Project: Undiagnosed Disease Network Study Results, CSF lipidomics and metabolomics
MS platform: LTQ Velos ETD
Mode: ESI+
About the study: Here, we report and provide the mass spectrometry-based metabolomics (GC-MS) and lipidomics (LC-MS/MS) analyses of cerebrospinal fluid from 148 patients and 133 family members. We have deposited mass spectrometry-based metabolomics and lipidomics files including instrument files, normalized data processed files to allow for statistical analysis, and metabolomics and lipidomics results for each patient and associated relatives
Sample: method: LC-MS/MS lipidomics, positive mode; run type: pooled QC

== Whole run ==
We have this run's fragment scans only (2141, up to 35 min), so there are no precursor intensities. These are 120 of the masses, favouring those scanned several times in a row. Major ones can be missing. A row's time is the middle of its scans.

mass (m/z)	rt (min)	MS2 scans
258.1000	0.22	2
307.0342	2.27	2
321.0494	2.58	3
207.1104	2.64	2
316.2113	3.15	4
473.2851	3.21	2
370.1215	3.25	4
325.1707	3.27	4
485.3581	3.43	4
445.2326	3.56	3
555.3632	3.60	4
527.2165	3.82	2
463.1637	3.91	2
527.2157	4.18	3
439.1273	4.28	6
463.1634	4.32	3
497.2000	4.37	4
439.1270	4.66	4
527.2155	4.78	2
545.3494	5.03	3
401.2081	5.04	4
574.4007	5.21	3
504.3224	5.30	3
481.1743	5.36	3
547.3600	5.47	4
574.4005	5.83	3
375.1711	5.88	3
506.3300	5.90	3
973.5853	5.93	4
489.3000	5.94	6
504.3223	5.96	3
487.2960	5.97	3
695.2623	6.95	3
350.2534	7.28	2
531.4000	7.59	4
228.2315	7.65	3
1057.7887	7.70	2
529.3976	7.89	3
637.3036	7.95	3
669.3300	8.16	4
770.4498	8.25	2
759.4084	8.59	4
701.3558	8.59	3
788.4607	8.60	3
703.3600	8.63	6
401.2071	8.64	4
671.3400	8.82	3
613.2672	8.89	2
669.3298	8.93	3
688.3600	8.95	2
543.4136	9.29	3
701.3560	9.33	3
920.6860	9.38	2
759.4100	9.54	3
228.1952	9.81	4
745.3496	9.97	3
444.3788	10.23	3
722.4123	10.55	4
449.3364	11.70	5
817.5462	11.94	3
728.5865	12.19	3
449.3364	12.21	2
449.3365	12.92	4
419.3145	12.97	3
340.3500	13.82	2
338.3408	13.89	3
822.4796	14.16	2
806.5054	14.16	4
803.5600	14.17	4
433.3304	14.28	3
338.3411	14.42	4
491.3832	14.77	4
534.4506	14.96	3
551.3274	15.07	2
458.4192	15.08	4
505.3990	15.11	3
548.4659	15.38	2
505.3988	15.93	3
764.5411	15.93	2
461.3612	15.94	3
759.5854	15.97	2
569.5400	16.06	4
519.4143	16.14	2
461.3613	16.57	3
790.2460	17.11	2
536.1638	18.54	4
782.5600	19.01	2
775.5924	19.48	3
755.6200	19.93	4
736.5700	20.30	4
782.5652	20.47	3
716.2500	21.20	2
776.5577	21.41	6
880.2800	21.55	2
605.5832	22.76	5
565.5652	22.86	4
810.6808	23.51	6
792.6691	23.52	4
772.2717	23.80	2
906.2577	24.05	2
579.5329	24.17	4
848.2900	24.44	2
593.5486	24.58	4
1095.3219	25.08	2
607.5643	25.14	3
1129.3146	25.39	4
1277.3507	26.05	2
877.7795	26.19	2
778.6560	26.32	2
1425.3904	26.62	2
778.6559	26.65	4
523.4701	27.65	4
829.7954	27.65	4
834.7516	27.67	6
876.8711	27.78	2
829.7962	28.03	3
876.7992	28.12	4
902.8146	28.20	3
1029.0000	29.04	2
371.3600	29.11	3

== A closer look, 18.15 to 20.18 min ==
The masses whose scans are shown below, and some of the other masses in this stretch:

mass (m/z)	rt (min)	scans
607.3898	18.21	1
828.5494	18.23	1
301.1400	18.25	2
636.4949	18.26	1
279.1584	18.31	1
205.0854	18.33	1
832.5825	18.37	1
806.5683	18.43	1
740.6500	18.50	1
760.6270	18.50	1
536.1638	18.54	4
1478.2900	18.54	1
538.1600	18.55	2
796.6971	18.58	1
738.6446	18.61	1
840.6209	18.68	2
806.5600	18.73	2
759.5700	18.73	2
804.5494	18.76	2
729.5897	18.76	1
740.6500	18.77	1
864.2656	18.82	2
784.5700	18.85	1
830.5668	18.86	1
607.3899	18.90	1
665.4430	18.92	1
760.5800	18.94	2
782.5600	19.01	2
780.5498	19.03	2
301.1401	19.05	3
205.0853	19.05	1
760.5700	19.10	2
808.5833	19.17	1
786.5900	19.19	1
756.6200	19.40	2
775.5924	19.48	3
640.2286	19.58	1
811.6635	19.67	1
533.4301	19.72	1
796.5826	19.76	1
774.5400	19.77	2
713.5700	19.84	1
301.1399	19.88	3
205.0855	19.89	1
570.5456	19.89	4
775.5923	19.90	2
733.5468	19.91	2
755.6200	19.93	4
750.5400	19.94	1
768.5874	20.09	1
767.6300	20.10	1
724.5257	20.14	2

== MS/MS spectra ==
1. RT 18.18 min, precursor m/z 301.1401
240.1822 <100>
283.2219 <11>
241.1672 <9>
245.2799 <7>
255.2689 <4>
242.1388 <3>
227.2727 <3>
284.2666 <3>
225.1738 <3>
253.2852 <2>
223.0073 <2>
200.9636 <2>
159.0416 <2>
Composition C16H22NaO4+; not identified further. This ion alone may not settle the call.

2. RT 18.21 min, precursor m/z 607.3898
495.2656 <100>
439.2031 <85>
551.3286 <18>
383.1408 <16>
Ion C38H56O4P+, likely [M+H]+ of C38H55O4P; structure open. Confidence 0.88. Likely class: Organic phosphoric acids and derivatives.
Structure candidates for C38H55O4P [M+H]+, most likely first:
CC(C)(C)c1ccc(OP(=O)(Oc2ccc(C(C)(C)C)cc2C(C)(C)C)Oc2ccc(C(C)(C)C)cc2C(C)(C)C)cc1 (in silico) 0.16
(2-tert-butylphenyl) bis(2,4-ditert-butylphenyl) phosphate, CC(C)(C)c1ccc(OP(=O)(Oc2ccccc2C(C)(C)C)Oc2ccc(C(C)(C)C)cc2C(C)(C)C)c(C(C)(C)C)c1 0.04
something else 0.80

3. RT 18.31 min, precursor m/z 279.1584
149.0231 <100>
Ion C16H23O4+, likely [M+H]+ of C16H22O4; structure open. Confidence 0.77.
Structure candidates for C16H22O4 [M+H]+, most likely first:
Dibutyl phthalate, CCCCOC(=O)c1ccccc1C(=O)OCCCC 0.27
Diisobutyl phthalate, CC(C)COC(=O)c1ccccc1C(=O)OCC(C)C 0.06
Octyl hydrogen phthalate, CCCCCCCCOC(=O)c1ccccc1C(=O)O 0.05
something else 0.62

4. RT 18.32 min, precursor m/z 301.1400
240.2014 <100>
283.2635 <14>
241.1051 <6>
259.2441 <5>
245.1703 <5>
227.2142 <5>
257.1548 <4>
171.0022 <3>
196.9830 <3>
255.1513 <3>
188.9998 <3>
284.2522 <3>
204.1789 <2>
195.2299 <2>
Composition C16H22NaO4+; not identified further. This ion alone may not settle the call.

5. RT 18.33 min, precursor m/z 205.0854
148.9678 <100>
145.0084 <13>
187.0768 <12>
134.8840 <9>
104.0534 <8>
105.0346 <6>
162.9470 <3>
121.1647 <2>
Tentative composition C12H13O3+. This scan alone may not settle the call. Some main peaks are unassigned, so the spectrum may be mixed.

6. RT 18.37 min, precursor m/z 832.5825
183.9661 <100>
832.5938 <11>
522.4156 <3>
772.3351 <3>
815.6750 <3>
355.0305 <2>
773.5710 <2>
Tentative composition C48H83NO8P+. This scan alone may not settle the call. Some main peaks are unassigned, so the spectrum may be mixed.

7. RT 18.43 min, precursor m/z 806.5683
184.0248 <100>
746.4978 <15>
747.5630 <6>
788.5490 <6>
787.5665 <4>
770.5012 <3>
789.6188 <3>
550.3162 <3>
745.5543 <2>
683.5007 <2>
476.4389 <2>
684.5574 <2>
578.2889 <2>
Ion C46H81NO8P+, likely [M+H]+ of C46H80NO8P; structure open. This scan alone may not settle the call. Confidence 0.71.

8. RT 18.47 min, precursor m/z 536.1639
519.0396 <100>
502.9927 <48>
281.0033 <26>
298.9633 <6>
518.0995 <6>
Likely siloxane background ion. This scan alone may not settle the call. Confidence 0.93.

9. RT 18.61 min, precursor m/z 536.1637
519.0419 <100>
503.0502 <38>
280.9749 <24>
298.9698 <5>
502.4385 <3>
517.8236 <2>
Likely siloxane background ion. This scan alone may not settle the call. Confidence 0.93.

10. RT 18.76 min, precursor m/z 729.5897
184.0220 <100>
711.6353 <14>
Composition C41H82N2O6P+; not identified further. This scan alone may not settle the call. Some main peaks are unassigned, so the spectrum may be mixed.

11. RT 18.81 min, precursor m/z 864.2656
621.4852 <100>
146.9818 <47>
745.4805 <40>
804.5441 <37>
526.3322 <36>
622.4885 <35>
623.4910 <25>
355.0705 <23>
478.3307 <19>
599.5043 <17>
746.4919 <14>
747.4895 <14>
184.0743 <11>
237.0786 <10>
Likely siloxane background ion. This scan alone may not settle the call. Confidence 0.93.

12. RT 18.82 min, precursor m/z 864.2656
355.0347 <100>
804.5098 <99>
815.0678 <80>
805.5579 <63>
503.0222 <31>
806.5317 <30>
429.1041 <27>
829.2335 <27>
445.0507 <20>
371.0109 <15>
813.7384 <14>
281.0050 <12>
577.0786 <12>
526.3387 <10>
Likely siloxane background ion. This scan alone may not settle the call. Confidence 0.93.

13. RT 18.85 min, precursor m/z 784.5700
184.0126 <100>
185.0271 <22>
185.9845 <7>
A weak lead: PC 34:1, C42H82NO8P, [M+Na]+. The selected precursor is its M+2 isotope peak. Confidence 0.50.

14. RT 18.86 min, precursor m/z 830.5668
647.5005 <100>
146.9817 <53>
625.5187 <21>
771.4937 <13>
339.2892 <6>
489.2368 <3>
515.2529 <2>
Ion C46H82NNaO8P+, likely [M+Na]+ of C46H82NO8P; structure open. Confidence 0.78.

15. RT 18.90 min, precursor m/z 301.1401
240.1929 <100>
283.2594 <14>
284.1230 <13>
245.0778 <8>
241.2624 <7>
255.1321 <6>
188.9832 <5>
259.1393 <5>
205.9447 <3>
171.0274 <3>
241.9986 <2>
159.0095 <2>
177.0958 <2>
Composition C16H22NaO4+; not identified further. This ion alone may not settle the call.

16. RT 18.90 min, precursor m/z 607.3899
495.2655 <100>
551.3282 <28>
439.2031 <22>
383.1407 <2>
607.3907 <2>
Ion C38H56O4P+, likely [M+H]+ of C38H55O4P; structure open. Confidence 0.88.
Structure candidates for C38H55O4P [M+H]+, most likely first:
CC(C)(C)c1ccc(OP(=O)(Oc2ccc(C(C)(C)C)cc2C(C)(C)C)Oc2ccc(C(C)(C)C)cc2C(C)(C)C)cc1 (in silico) 0.16
(2-tert-butylphenyl) bis(2,4-ditert-butylphenyl) phosphate, CC(C)(C)c1ccc(OP(=O)(Oc2ccccc2C(C)(C)C)Oc2ccc(C(C)(C)C)cc2C(C)(C)C)c(C(C)(C)C)c1 0.04
something else 0.80

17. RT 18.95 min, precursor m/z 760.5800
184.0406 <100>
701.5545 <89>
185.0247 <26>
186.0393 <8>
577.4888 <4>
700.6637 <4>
Tentative composition C42H83NO8P+. This scan alone may not settle the call.

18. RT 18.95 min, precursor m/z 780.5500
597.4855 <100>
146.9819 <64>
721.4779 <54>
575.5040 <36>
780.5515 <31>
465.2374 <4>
Ion C42H80NNaO8P+, likely [M+Na]+ of C42H80NO8P; structure open. Confidence 0.83. Likely class: Glycerophospholipids.

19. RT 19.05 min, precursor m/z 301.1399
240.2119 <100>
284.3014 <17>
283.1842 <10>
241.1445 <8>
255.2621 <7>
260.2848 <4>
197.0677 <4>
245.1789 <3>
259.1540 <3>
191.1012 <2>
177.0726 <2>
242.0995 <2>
Composition C16H22NaO4+; not identified further. This ion alone may not settle the call.

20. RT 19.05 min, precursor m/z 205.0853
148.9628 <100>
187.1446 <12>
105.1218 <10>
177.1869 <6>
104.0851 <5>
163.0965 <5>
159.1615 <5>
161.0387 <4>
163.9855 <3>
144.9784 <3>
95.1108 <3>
Tentative composition C12H13O3+. This scan alone may not settle the call. Some main peaks are unassigned, so the spectrum may be mixed.

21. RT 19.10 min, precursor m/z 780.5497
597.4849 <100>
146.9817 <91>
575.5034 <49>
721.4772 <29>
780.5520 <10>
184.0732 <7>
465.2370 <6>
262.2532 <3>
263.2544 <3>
Ion C42H80NNaO8P+, likely [M+Na]+ of C42H80NO8P; structure open. Confidence 0.83.

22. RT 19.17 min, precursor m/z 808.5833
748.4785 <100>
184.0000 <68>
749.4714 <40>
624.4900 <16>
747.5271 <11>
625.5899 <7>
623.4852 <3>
Composition C46H83NO8P+; not identified further. This scan alone may not settle the call. Some main peaks are unassigned, so the spectrum may be mixed.

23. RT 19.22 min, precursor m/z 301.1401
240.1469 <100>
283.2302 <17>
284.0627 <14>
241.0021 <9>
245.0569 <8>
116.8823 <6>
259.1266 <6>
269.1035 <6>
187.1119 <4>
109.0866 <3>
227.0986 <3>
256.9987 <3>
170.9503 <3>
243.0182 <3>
Composition C16H22NaO4+; not identified further. This ion alone may not settle the call.

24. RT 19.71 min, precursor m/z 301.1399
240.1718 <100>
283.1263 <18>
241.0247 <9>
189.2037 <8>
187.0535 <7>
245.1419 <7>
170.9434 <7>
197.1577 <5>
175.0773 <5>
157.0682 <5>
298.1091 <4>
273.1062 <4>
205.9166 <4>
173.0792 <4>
Composition C16H22NaO4+; not identified further. This ion alone may not settle the call.

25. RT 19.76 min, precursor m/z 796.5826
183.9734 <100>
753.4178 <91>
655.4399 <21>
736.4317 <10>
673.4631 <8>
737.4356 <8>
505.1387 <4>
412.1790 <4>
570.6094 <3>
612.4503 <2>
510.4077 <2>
Tentative composition C45H83NO8P+. This scan alone may not settle the call. Some main peaks are unassigned, so the spectrum may be mixed.

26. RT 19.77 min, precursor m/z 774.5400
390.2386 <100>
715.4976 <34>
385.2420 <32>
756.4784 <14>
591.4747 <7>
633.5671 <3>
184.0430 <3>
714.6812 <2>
Composition C45H77NO7P+; not identified further. This scan alone may not settle the call. Confidence 0.98.

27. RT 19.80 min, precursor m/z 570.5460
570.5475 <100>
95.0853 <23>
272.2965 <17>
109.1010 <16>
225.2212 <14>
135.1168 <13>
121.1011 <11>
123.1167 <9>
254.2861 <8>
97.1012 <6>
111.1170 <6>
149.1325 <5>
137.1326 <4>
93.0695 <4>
Fragments with one fitting formula: 135.1168 C10H15+, 123.1167 C9H15+, 121.1011 C9H13+, 109.1010 C8H13+, 95.0853 C7H11+.

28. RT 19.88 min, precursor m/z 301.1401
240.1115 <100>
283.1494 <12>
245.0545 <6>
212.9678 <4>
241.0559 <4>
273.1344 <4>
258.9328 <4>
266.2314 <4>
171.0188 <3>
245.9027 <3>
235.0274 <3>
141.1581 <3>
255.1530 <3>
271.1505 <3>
Ion C16H22NaO4+, likely [M+Na]+ of C16H22O4; structure open. Confidence 0.72. Likely class: Benzene and substituted derivatives. This ion alone may not settle the call.

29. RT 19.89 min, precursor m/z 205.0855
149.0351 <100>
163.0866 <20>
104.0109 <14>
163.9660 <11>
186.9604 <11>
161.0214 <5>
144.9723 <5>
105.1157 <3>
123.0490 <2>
Tentative composition C12H13O3+. This scan alone may not settle the call. Some main peaks are unassigned, so the spectrum may be mixed.

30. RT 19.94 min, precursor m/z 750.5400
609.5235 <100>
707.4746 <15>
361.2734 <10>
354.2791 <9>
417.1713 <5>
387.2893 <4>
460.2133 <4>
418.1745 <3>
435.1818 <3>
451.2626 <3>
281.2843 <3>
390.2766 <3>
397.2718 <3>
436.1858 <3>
Tentative composition C43H77NO7P+. Confidence 0.80. Likely class: Glycerophospholipids.

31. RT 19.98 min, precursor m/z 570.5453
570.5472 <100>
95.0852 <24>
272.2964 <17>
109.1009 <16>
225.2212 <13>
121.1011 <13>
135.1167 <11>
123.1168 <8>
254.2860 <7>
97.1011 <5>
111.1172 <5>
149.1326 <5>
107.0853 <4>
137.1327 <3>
Fragments with one fitting formula: 135.1167 C10H15+, 123.1168 C9H15+, 121.1011 C9H13+, 109.1009 C8H13+, 95.0852 C7H11+.

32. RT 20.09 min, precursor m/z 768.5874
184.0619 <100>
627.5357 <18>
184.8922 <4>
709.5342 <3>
Tentative composition C44H83NO7P+. This scan alone may not settle the call.

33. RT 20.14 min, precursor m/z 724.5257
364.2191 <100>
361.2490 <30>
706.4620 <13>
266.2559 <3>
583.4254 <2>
Composition C41H75NO7P+; not identified further. This scan alone may not settle the call. Confidence 0.97.

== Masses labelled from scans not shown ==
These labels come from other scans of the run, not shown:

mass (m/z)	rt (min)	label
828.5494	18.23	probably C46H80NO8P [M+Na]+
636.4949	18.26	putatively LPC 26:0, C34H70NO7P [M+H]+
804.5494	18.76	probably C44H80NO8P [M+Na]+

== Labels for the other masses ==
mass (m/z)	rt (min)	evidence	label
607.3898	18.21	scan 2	probably C38H55O4P [M+H]+
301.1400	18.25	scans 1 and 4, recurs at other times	probably C16H22NaO4+ (perhaps background, or a peak's tail)
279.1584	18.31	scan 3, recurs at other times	probably C16H22O4 [M+H]+ (perhaps background, or a peak's tail)
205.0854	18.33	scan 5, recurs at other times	tentatively C12H13O3+ (the spectrum may be mixed) (perhaps background, or a peak's tail)
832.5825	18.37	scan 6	tentatively C48H83NO8P+ (the spectrum may be mixed)
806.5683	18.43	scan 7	probably C46H80NO8P [M+H]+
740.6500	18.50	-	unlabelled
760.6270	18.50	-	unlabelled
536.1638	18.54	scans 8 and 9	probably a siloxane background ion
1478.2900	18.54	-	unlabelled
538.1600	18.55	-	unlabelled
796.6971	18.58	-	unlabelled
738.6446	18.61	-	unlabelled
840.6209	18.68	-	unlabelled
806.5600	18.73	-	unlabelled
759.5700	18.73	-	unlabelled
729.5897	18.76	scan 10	probably C41H82N2O6P+ (the spectrum may be mixed)
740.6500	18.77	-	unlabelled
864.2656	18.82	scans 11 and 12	probably a siloxane background ion
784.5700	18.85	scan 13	perhaps an isotope peak of C42H82NNaO8P+
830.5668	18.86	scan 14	probably C46H82NO8P [M+Na]+
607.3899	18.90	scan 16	probably C38H55O4P [M+H]+
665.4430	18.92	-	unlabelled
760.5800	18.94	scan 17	tentatively C42H83NO8P+
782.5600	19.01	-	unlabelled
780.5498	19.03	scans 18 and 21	probably C42H80NO8P [M+Na]+
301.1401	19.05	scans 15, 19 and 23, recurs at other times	probably C16H22NaO4+ (perhaps background, or a peak's tail)
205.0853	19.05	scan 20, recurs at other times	tentatively C12H13O3+ (the spectrum may be mixed) (perhaps background, or a peak's tail)
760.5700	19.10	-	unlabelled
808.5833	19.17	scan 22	probably C46H83NO8P+ (the spectrum may be mixed)
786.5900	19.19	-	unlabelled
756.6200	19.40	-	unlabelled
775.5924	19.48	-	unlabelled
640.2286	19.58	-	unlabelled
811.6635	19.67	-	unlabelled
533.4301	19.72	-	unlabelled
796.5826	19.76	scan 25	tentatively C45H83NO8P+ (the spectrum may be mixed)
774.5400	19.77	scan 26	probably C45H77NO7P+
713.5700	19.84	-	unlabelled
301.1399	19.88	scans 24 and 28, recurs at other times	probably C16H22O4 [M+Na]+ (perhaps background, or a peak's tail)
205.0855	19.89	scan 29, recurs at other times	tentatively C12H13O3+ (the spectrum may be mixed) (perhaps background, or a peak's tail)
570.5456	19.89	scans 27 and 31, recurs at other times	unlabelled (perhaps background, or a peak's tail)
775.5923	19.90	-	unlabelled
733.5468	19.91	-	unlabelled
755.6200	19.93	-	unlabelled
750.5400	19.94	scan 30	tentatively C43H77NO7P+
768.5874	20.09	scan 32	tentatively C44H83NO7P+
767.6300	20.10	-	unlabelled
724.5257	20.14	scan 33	probably C41H75NO7P+